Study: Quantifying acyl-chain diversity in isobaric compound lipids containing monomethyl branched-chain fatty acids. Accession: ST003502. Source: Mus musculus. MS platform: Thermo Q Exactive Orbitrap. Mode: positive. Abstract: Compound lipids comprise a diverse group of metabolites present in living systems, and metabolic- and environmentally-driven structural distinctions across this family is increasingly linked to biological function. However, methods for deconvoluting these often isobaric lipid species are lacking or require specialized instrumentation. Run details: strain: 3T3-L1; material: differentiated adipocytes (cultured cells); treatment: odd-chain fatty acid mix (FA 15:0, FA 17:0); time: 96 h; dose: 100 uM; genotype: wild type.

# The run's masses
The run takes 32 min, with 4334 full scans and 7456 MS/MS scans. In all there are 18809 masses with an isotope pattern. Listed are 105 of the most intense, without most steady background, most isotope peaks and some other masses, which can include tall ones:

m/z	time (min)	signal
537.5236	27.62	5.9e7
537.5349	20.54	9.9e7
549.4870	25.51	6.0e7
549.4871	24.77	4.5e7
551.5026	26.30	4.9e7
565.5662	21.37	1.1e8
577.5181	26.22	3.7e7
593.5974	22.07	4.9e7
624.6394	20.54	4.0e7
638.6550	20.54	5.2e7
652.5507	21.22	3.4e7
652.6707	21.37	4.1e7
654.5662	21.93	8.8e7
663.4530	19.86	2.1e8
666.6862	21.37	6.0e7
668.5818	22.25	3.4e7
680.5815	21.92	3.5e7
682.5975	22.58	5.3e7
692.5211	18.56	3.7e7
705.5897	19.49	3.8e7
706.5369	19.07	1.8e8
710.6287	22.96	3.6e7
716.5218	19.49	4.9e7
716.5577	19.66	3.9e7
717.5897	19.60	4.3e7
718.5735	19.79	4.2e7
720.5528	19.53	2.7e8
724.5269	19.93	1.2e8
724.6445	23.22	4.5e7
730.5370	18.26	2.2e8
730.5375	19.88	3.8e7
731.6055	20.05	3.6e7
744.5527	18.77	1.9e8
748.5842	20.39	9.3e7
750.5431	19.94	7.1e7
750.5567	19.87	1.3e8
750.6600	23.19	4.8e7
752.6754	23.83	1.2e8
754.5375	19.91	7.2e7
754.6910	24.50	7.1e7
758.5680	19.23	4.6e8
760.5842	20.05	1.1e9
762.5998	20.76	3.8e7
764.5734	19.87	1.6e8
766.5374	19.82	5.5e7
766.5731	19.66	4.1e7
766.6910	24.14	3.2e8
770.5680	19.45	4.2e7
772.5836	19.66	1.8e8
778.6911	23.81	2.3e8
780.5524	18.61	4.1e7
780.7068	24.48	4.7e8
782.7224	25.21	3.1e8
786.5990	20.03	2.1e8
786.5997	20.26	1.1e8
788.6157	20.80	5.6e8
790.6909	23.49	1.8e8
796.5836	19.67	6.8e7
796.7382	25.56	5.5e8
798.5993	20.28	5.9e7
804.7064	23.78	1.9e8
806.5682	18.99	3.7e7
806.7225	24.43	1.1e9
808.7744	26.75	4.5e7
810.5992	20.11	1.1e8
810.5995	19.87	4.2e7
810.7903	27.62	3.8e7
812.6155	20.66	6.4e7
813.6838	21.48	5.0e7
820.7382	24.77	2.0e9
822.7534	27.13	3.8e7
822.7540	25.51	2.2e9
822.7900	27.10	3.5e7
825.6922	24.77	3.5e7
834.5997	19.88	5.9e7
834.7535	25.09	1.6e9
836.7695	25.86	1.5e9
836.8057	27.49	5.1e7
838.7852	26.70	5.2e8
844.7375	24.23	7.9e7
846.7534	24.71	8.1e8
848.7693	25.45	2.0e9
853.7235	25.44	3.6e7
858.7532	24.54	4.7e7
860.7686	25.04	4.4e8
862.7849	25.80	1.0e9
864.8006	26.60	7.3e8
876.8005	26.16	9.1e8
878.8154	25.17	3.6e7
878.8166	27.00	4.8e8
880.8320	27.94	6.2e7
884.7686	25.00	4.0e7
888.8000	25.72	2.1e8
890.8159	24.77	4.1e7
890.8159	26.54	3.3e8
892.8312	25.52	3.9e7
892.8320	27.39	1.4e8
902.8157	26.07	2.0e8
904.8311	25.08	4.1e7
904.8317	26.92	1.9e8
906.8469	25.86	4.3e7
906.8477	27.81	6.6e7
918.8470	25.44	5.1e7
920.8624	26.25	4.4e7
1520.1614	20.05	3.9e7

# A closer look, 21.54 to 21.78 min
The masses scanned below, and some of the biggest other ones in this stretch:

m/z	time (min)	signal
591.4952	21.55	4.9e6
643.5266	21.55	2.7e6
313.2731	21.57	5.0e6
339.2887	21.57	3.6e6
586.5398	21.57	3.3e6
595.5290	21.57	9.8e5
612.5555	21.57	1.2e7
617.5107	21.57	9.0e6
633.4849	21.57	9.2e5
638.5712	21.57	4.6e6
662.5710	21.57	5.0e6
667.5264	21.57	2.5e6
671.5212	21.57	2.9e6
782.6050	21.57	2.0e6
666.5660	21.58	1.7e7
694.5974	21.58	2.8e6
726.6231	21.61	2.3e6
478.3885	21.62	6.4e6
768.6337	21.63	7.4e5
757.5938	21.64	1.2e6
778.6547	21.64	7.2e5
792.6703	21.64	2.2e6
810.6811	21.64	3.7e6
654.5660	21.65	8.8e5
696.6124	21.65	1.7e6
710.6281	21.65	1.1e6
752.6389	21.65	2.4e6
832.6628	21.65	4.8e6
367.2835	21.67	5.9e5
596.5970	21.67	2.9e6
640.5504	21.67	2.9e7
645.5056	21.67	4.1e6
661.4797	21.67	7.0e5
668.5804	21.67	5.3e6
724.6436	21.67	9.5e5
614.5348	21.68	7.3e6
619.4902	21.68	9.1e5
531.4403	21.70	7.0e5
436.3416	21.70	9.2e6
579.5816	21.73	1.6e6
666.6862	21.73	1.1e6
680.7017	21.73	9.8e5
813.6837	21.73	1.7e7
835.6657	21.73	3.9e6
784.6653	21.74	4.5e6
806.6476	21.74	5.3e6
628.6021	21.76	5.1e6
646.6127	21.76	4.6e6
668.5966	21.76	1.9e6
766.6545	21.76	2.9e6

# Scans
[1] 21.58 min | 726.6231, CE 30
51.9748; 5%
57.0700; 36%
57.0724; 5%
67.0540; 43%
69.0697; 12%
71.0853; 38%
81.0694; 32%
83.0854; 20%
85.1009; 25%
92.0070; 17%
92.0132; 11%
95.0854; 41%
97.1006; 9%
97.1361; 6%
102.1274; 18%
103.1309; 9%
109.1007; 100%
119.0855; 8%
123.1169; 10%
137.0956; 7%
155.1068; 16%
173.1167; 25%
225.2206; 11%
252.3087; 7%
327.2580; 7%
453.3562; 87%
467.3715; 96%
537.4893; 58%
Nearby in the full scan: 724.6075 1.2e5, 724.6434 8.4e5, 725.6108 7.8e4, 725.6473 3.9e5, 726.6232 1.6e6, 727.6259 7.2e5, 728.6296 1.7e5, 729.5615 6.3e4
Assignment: Ion formula probably C43H84NO7+.
Annotated peaks: 57.0700 C4H9+ | 67.0540 C5H7+ | 69.0697 C5H9+ | 71.0853 C5H11+ | 81.0694 C6H9+ | 83.0854 C6H11+ | 85.1009 C6H13+ | 95.0854 C7H11+ | 97.1006 C7H13+ | 109.1007 C8H13+ | 119.0855 C9H11+ | 123.1169 C9H15+ | 137.0956 C9H13O+ | 155.1068 C9H15O2+ | 173.1167 C9H17O3+ | 225.2206 C15H29O+ | 453.3562 C27H49O5+ | 467.3715 C28H51O5+

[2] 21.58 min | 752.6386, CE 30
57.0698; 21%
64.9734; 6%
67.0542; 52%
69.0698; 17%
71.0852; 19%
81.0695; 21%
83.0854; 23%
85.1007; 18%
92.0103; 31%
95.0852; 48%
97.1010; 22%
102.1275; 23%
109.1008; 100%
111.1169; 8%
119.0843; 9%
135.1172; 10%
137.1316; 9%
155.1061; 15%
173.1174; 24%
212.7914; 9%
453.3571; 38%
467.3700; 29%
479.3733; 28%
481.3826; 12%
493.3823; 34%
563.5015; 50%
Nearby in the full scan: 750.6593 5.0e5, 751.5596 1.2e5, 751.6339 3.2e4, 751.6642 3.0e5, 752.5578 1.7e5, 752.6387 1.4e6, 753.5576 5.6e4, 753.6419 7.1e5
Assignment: Ion formula probably C45H86NO7+. Confidence 0.84.
Annotated peaks: 57.0698 C4H9+ | 67.0542 C5H7+ | 69.0698 C5H9+ | 71.0852 C5H11+ | 81.0695 C6H9+ | 83.0854 C6H11+ | 85.1007 C6H13+ | 95.0852 C7H11+ | 97.1010 C7H13+ | 109.1008 C8H13+ | 111.1169 C8H15+ | 119.0843 C9H11+ | 135.1172 C10H15+ | 137.1316 C10H17+ | 155.1061 C9H15O2+ | 173.1174 C9H17O3+ | 453.3571 C27H49O5+ | 479.3733 C29H51O5+ | 563.5015 C36H67O4+

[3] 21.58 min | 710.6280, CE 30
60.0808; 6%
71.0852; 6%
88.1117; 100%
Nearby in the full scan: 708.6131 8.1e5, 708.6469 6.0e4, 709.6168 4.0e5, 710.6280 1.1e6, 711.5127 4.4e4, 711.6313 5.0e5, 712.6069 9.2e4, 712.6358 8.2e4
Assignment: Precursor ion composition C43H84NO6+; no structure assigned.
Annotated peaks: 71.0852 C5H11+

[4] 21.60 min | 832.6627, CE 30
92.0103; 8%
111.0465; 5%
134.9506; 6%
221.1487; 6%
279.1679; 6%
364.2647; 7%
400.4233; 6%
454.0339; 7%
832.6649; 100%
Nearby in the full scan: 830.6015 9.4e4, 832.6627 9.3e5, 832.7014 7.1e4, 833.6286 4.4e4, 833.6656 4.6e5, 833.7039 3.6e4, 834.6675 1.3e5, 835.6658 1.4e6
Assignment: The ion is C48H91NNaO8+. This ion alone may not settle the call.

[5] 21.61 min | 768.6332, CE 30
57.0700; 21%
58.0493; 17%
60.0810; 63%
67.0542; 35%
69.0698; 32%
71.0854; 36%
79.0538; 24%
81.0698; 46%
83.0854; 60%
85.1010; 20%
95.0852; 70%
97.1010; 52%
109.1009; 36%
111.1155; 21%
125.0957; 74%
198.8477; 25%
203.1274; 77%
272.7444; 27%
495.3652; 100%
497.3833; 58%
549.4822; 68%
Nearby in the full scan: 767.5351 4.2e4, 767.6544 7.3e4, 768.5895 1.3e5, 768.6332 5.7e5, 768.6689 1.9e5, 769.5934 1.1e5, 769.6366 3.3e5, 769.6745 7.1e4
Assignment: Low-mass fragments fit 125.0957 C8H13O+, 109.1009 C8H13+, 97.1010 C7H13+, 95.0852 C7H11+, 85.1010 C6H13+, 83.0854 C6H11+, 81.0698 C6H9+, 79.0538 C6H7+, 71.0854 C5H11+, 69.0698 C5H9+, 67.0542 C5H7+, 60.0810 C3H10N+, 57.0700 C4H9+.

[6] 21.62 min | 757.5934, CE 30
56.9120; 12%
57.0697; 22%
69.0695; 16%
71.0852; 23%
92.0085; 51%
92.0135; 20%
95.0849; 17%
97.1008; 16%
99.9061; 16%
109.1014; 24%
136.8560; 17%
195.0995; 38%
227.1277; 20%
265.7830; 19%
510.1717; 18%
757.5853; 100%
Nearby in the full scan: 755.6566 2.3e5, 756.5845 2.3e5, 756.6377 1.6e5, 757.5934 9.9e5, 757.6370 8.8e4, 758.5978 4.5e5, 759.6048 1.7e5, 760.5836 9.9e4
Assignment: Low-mass fragments fit 109.1014 C8H13+, 97.1008 C7H13+, 95.0849 C7H11+, 71.0852 C5H11+, 69.0695 C5H9+, 57.0697 C4H9+.

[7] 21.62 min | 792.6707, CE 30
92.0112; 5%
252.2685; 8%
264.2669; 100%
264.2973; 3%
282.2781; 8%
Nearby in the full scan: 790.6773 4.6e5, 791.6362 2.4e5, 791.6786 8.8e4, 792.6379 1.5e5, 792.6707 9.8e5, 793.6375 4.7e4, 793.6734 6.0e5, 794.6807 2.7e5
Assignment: Probably HexCer 42:2;O2, C48H91NO8, as [M+H-H2O]+. Confidence 0.79.
Annotated peaks: 252.2685 C17H34N+ | 264.2669 C18H34N+ | 282.2781 C18H36NO+

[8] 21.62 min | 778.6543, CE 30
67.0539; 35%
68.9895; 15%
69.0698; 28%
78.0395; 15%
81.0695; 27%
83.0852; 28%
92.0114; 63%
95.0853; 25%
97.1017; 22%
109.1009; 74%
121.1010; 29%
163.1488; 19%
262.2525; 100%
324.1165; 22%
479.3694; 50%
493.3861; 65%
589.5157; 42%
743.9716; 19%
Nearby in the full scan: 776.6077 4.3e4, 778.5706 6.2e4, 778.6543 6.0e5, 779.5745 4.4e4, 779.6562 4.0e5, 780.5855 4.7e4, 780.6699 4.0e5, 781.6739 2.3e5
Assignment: Low-mass fragments fit 121.1010 C9H13+, 109.1009 C8H13+, 95.0853 C7H11+, 83.0852 C6H11+, 81.0695 C6H9+, 69.0698 C5H9+, 67.0539 C5H7+.

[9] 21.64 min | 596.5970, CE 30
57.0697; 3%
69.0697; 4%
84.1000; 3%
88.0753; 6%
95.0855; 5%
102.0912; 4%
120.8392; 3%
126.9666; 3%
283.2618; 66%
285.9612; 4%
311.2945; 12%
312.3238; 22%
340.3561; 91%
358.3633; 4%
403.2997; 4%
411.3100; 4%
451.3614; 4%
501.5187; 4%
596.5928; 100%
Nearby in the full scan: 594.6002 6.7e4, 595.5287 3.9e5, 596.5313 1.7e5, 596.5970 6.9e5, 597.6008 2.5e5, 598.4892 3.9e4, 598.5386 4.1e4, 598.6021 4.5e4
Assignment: The ion is C38H78NO3+. Confidence 1.00.
Annotated peaks: 69.0697 C5H9+ | 95.0855 C7H11+ | 283.2618 C18H35O2+ | 311.2945 C20H39O2+ | 340.3561 C22H46NO+ | 596.5928 C38H78NO3+ precursor

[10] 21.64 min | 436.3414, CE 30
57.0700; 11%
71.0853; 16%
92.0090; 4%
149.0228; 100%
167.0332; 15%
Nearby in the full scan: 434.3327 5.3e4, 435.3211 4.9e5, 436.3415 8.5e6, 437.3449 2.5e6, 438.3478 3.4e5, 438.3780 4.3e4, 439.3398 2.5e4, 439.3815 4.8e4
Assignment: C26H46NO4+; most likely C26H42O4 as [M+NH4]+. No structure assigned. Confidence 0.93. Class: Benzene and substituted derivatives.
Candidates for C26H42O4 [M+NH4]+, with the chance of each: Dinonyl phthalate, CCCCCCCCCOC(=O)c1ccccc1C(=O)OCCCCCCCCC: 0.11 | Octyl decyl phthalate, CCCCCCCCCCOC(=O)c1ccccc1C(=O)OCCCCCCCC: 0.05 | 1-O-heptyl 2-O-undecyl benzene-1,2-dicarboxylate, CCCCCCCCCCCOC(=O)c1ccccc1C(=O)OCCCCCCC: 0.04 | bis(2-ethylheptyl) benzene-1,2-dicarboxylate, CCCCCC(CC)COC(=O)c1ccccc1C(=O)OCC(CC)CCCCC: 0.03 | something else: 0.77
Annotated peaks: 57.0700 C4H9+ | 71.0853 C5H11+ | 149.0228 C8H5O3+ | 167.0332 C8H7O4+

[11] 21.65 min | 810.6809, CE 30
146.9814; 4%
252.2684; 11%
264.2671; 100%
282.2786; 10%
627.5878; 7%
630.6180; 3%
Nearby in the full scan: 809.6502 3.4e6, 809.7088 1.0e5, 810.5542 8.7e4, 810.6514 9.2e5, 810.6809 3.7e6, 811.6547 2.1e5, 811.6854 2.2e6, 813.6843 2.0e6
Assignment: Lipid: HexCer 18:1;O2/24:1 (C48H91NO8, [M+H]+).
Annotated peaks: 252.2684 C17H34N+ | 264.2671 C18H34N+ | 282.2786 C18H36NO+

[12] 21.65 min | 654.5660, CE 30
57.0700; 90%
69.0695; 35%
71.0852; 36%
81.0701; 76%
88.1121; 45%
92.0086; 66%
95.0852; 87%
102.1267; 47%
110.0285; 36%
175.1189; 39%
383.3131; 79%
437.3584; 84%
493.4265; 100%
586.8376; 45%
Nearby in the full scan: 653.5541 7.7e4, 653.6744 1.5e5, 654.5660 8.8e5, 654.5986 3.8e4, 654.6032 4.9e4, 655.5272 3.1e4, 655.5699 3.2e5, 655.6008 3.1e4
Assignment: Ion formula probably C39H76NO6+. Confidence 0.51.
Annotated peaks: 57.0700 C4H9+ | 69.0695 C5H9+ | 71.0852 C5H11+ | 81.0701 C6H9+ | 95.0852 C7H11+

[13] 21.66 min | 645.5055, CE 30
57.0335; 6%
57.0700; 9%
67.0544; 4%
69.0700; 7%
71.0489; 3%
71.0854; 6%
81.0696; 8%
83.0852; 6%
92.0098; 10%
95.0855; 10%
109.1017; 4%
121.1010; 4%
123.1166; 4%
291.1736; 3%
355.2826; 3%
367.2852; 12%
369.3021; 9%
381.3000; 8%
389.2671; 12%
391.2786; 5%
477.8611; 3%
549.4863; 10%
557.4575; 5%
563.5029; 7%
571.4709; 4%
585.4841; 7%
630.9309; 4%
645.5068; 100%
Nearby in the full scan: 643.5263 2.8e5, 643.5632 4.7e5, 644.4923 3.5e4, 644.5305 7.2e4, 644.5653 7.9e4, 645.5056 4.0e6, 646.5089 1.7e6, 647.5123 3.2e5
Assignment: The ion is C38H70NaO6+. Confidence 0.99.
Annotated peaks: 57.0335 C3H5O+ | 57.0700 C4H9+ | 67.0544 C5H7+ | 69.0700 C5H9+ | 71.0489 C4H7O+ | 71.0854 C5H11+ | 81.0696 C6H9+ | 83.0852 C6H11+ | 95.0855 C7H11+ | 109.1017 C8H13+ | 121.1010 C9H13+ | 123.1166 C9H15+ | 355.2826 C21H39O4+ | 381.3000 C23H41O4+ | 549.4863 C35H65O4+ | 563.5029 C36H67O4+ | 571.4709 C37H63O4+ | 585.4841 C36H66NaO4+ | 645.5068 C38H70NaO6+ precursor

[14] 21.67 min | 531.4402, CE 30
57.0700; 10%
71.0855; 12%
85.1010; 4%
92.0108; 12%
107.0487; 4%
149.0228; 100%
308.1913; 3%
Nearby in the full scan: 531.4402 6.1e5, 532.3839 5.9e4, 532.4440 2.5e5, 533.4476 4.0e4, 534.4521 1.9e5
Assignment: Ion formula probably C34H59O4+. A better scan would help confirm this. Confidence 0.85.
Annotated peaks: 57.0700 C4H9+ | 71.0855 C5H11+ | 85.1010 C6H13+ | 149.0228 C8H5O3+

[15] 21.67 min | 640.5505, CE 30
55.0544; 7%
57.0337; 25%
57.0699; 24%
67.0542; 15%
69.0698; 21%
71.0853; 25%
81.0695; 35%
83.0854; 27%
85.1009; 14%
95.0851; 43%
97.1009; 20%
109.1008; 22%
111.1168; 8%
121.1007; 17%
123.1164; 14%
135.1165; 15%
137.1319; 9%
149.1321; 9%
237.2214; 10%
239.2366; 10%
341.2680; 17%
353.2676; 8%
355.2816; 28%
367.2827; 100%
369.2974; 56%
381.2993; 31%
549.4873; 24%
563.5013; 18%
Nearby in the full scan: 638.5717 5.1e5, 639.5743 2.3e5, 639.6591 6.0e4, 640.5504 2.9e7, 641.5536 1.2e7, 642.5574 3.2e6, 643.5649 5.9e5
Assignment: Appears at about the same time as scan 13, and together they fit one molecule, C38H70O6, as [M+Na]+ there and [M+NH4]+ here. So this ion is probably C38H74NO6+.
Annotated peaks: 55.0544 C4H7+ | 57.0337 C3H5O+ | 57.0699 C4H9+ | 67.0542 C5H7+ | 69.0698 C5H9+ | 71.0853 C5H11+ | 81.0695 C6H9+ | 83.0854 C6H11+ | 85.1009 C6H13+ | 95.0851 C7H11+ | 97.1009 C7H13+ | 109.1008 C8H13+ | 111.1168 C8H15+ | 121.1007 C9H13+ | 123.1164 C9H15+ | 135.1165 C10H15+ | 137.1319 C10H17+ | 149.1321 C11H17+ | 237.2214 C16H29O+ | 239.2366 C16H31O+ | 341.2680 C20H37O4+ | 353.2676 C21H37O4+ | 367.2827 C22H39O4+ | 381.2993 C23H41O4+ | 549.4873 C35H65O4+ | 563.5013 C36H67O4+

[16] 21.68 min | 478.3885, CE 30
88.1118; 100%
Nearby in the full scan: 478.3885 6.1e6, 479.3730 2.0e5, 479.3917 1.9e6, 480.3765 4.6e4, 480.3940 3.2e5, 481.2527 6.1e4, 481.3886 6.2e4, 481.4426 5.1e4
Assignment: Ion formula probably C29H52NO4+. Confidence 0.81.
Annotated peaks: 88.1118 C5H14N+

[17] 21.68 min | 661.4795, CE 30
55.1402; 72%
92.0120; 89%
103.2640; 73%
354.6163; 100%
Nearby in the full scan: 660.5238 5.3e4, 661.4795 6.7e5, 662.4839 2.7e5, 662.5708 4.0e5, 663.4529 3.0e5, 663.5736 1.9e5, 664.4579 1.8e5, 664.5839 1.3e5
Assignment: Comes out with scan 13, and the two masses fit one molecule, C38H70O6, as [M+Na]+ there and [M+K]+ here. So this ion is probably C38H70KO6+.

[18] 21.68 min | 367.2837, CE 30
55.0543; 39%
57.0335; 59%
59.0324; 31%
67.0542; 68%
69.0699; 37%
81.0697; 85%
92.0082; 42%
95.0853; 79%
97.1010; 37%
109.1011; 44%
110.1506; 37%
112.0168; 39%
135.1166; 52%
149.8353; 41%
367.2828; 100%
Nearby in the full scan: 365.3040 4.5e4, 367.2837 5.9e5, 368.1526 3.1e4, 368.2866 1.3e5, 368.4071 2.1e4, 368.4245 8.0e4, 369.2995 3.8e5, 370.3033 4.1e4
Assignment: Ion formula probably C22H39O4+. A better scan would help confirm this. Confidence 0.83.
Candidates for C22H38O4 [M+H]+, with the chance of each: Plakortide N, CCC=CC(CC)CC(=CC1(CC)CC(CC)C(CC(=O)O)OO1)CC: 0.08 | 3-(19-hydroxynonadeca-1,5-dien-3-ynoxy)propane-1,2-diol, OCCCCCCCCCCCCCC=CC#CC=COCC(O)CO: 0.05 | plakortide H, CCC=CC(CC)CC(C)=CC1(CC)CC(CC)C(CC(=O)OC)OO1: 0.03 | something else: 0.84
Annotated peaks: 55.0543 C4H7+ | 57.0335 C3H5O+ | 67.0542 C5H7+ | 69.0699 C5H9+ | 81.0697 C6H9+ | 95.0853 C7H11+ | 97.1010 C7H13+ | 109.1011 C8H13+ | 135.1166 C10H15+ | 367.2828 C22H39O4+ precursor

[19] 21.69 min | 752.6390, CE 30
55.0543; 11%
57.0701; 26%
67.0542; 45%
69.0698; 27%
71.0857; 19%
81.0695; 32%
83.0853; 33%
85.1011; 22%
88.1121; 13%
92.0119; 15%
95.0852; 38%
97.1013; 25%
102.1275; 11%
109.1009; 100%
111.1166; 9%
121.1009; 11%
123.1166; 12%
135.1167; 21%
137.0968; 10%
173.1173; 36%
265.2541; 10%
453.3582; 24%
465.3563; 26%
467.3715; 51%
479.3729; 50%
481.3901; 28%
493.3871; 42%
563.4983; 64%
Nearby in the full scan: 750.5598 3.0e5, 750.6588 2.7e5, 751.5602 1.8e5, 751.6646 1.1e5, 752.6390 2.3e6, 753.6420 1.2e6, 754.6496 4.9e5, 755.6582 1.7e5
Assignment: Ion formula probably C45H86NO7+.
Annotated peaks: 55.0543 C4H7+ | 57.0701 C4H9+ | 67.0542 C5H7+ | 69.0698 C5H9+ | 71.0857 C5H11+ | 81.0695 C6H9+ | 83.0853 C6H11+ | 85.1011 C6H13+ | 95.0852 C7H11+ | 97.1013 C7H13+ | 109.1009 C8H13+ | 111.1166 C8H15+ | 121.1009 C9H13+ | 123.1166 C9H15+ | 135.1167 C10H15+ | 173.1173 C9H17O3+ | 465.3563 C28H49O5+ | 467.3715 C28H51O5+ | 479.3729 C29H51O5+ | 493.3871 C30H53O5+

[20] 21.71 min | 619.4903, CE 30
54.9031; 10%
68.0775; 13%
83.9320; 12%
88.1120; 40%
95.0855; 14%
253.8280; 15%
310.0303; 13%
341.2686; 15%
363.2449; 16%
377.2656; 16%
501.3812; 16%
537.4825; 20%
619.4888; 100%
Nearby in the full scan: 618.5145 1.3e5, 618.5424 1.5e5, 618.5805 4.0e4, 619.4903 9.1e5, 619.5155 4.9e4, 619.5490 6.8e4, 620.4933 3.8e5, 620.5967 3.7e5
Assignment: The ion is C36H68NaO6+. This ion alone may not settle the call.

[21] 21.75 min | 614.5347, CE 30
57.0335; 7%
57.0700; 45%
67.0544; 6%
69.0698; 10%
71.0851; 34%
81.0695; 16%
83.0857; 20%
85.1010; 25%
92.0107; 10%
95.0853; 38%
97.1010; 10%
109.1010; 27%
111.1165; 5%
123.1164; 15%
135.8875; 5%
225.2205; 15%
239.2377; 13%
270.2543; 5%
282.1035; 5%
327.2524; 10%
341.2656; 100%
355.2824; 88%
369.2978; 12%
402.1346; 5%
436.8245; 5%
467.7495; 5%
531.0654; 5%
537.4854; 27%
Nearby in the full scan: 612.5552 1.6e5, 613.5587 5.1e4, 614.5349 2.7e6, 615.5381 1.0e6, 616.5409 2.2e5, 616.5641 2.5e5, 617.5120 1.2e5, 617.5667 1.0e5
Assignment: The ion is C36H72NO6+. Confidence 0.98. Class: Glycerolipids.
Annotated peaks: 57.0335 C3H5O+ | 57.0700 C4H9+ | 67.0544 C5H7+ | 69.0698 C5H9+ | 71.0851 C5H11+ | 81.0695 C6H9+ | 83.0857 C6H11+ | 85.1010 C6H13+ | 95.0853 C7H11+ | 97.1010 C7H13+ | 109.1010 C8H13+ | 111.1165 C8H15+ | 123.1164 C9H15+ | 225.2205 C15H29O+ | 327.2524 C19H35O4+ | 355.2824 C21H39O4+ | 369.2978 C22H41O4+ | 537.4854 C34H65O4+

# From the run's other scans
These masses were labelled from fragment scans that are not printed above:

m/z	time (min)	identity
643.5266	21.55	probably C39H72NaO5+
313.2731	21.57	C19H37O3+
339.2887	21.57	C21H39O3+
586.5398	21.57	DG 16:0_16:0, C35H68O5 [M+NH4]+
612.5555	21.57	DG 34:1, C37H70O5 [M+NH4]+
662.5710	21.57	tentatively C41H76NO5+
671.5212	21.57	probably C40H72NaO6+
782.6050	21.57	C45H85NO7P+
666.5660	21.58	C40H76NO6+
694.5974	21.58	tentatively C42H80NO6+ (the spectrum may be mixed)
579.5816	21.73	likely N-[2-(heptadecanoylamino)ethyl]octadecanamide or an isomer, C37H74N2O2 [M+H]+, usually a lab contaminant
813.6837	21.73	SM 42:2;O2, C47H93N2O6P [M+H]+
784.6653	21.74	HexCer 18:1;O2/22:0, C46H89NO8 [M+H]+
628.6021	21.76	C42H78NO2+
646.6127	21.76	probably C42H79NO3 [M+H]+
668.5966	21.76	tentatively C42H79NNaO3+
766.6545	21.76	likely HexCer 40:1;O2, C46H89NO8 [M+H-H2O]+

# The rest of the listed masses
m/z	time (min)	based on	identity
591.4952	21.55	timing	probably [M+Na]+ of the molecule that gives 586.5398 (DG 16:0_16:0)
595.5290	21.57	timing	probably [M+H]+ of the molecule that gives 612.5555 (DG 34:1)
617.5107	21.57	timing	probably [M+Na]+ of the molecule that gives 612.5555 (DG 34:1)
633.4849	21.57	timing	probably [M+K]+ of the molecule that gives 612.5555 (DG 34:1)
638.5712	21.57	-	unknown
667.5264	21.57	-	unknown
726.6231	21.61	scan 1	tentatively C43H84NO7+
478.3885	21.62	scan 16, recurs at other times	tentatively C29H52NO4+ (perhaps background, or a peak's tail)
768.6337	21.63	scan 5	unknown
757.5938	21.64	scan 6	unknown
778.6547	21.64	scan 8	unknown
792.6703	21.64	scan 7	likely HexCer 42:2;O2, C48H91NO8 [M+H-H2O]+
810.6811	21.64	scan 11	HexCer 18:1;O2/24:1, C48H91NO8 [M+H]+
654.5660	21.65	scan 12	tentatively C39H76NO6+
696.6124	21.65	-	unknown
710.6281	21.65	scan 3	C43H84NO6+
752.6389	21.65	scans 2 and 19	tentatively C45H86NO7+
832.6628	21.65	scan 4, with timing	probably [M+Na]+ of the molecule that gives 810.6811 (HexCer 18:1;O2/24:1)
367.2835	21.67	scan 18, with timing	C22H39O4+, probably an in-source fragment of the molecule that gives 640.5504 (tentatively C38H70O6)
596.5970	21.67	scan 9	C38H78NO3+
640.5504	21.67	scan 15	tentatively C38H74NO6+, which with 645.5056, 661.4797 and 367.2835 fits [M+NH4]+ of C38H70O6
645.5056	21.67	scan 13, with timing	probably [M+Na]+ of the molecule that gives 640.5504 (tentatively C38H70O6)
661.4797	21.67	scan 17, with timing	probably [M+K]+ of the molecule that gives 640.5504 (tentatively C38H70O6)
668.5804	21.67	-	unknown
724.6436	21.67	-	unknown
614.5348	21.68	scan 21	C36H72NO6+
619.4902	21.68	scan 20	probably C36H68NaO6+
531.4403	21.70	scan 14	tentatively C34H59O4+
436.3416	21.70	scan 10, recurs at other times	probably C26H42O4 [M+NH4]+ (perhaps background, or a peak's tail)
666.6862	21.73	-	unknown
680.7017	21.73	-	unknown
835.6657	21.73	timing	probably [M+Na]+ of the molecule that gives 813.6837 (SM 42:2;O2)
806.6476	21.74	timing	probably [M+Na]+ of the molecule that gives 784.6653 (HexCer 18:1;O2/22:0)

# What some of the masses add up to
- At 21.57 min, 4 masses probably come from one molecule, DG 34:1 (C37H70O5): 612.5555 [M+NH4]+, 595.5290 [M+H]+, 617.5107 [M+Na]+ and 633.4849 [M+K]+.
- At 21.57 min, 2 masses probably come from one molecule, DG 16:0_16:0 (C35H68O5): 586.5398 [M+NH4]+ and 591.4952 [M+Na]+.
- At 21.64 min, 2 masses probably come from one molecule, HexCer 18:1;O2/24:1 (C48H91NO8): 810.6811 [M+H]+ and 832.6628 [M+Na]+.
- At 21.67 min, 4 masses probably come from one molecule, C38H70O6: 640.5504 [M+NH4]+, 645.5056 [M+Na]+, 661.4797 [M+K]+ and 367.2835 fragment.
- At 21.73 min, 2 masses probably come from one molecule, SM 42:2;O2 (C47H93N2O6P): 813.6837 [M+H]+ and 835.6657 [M+Na]+.
- At 21.74 min, 2 masses probably come from one molecule, HexCer 18:1;O2/22:0 (C46H89NO8): 784.6653 [M+H]+ and 806.6476 [M+Na]+.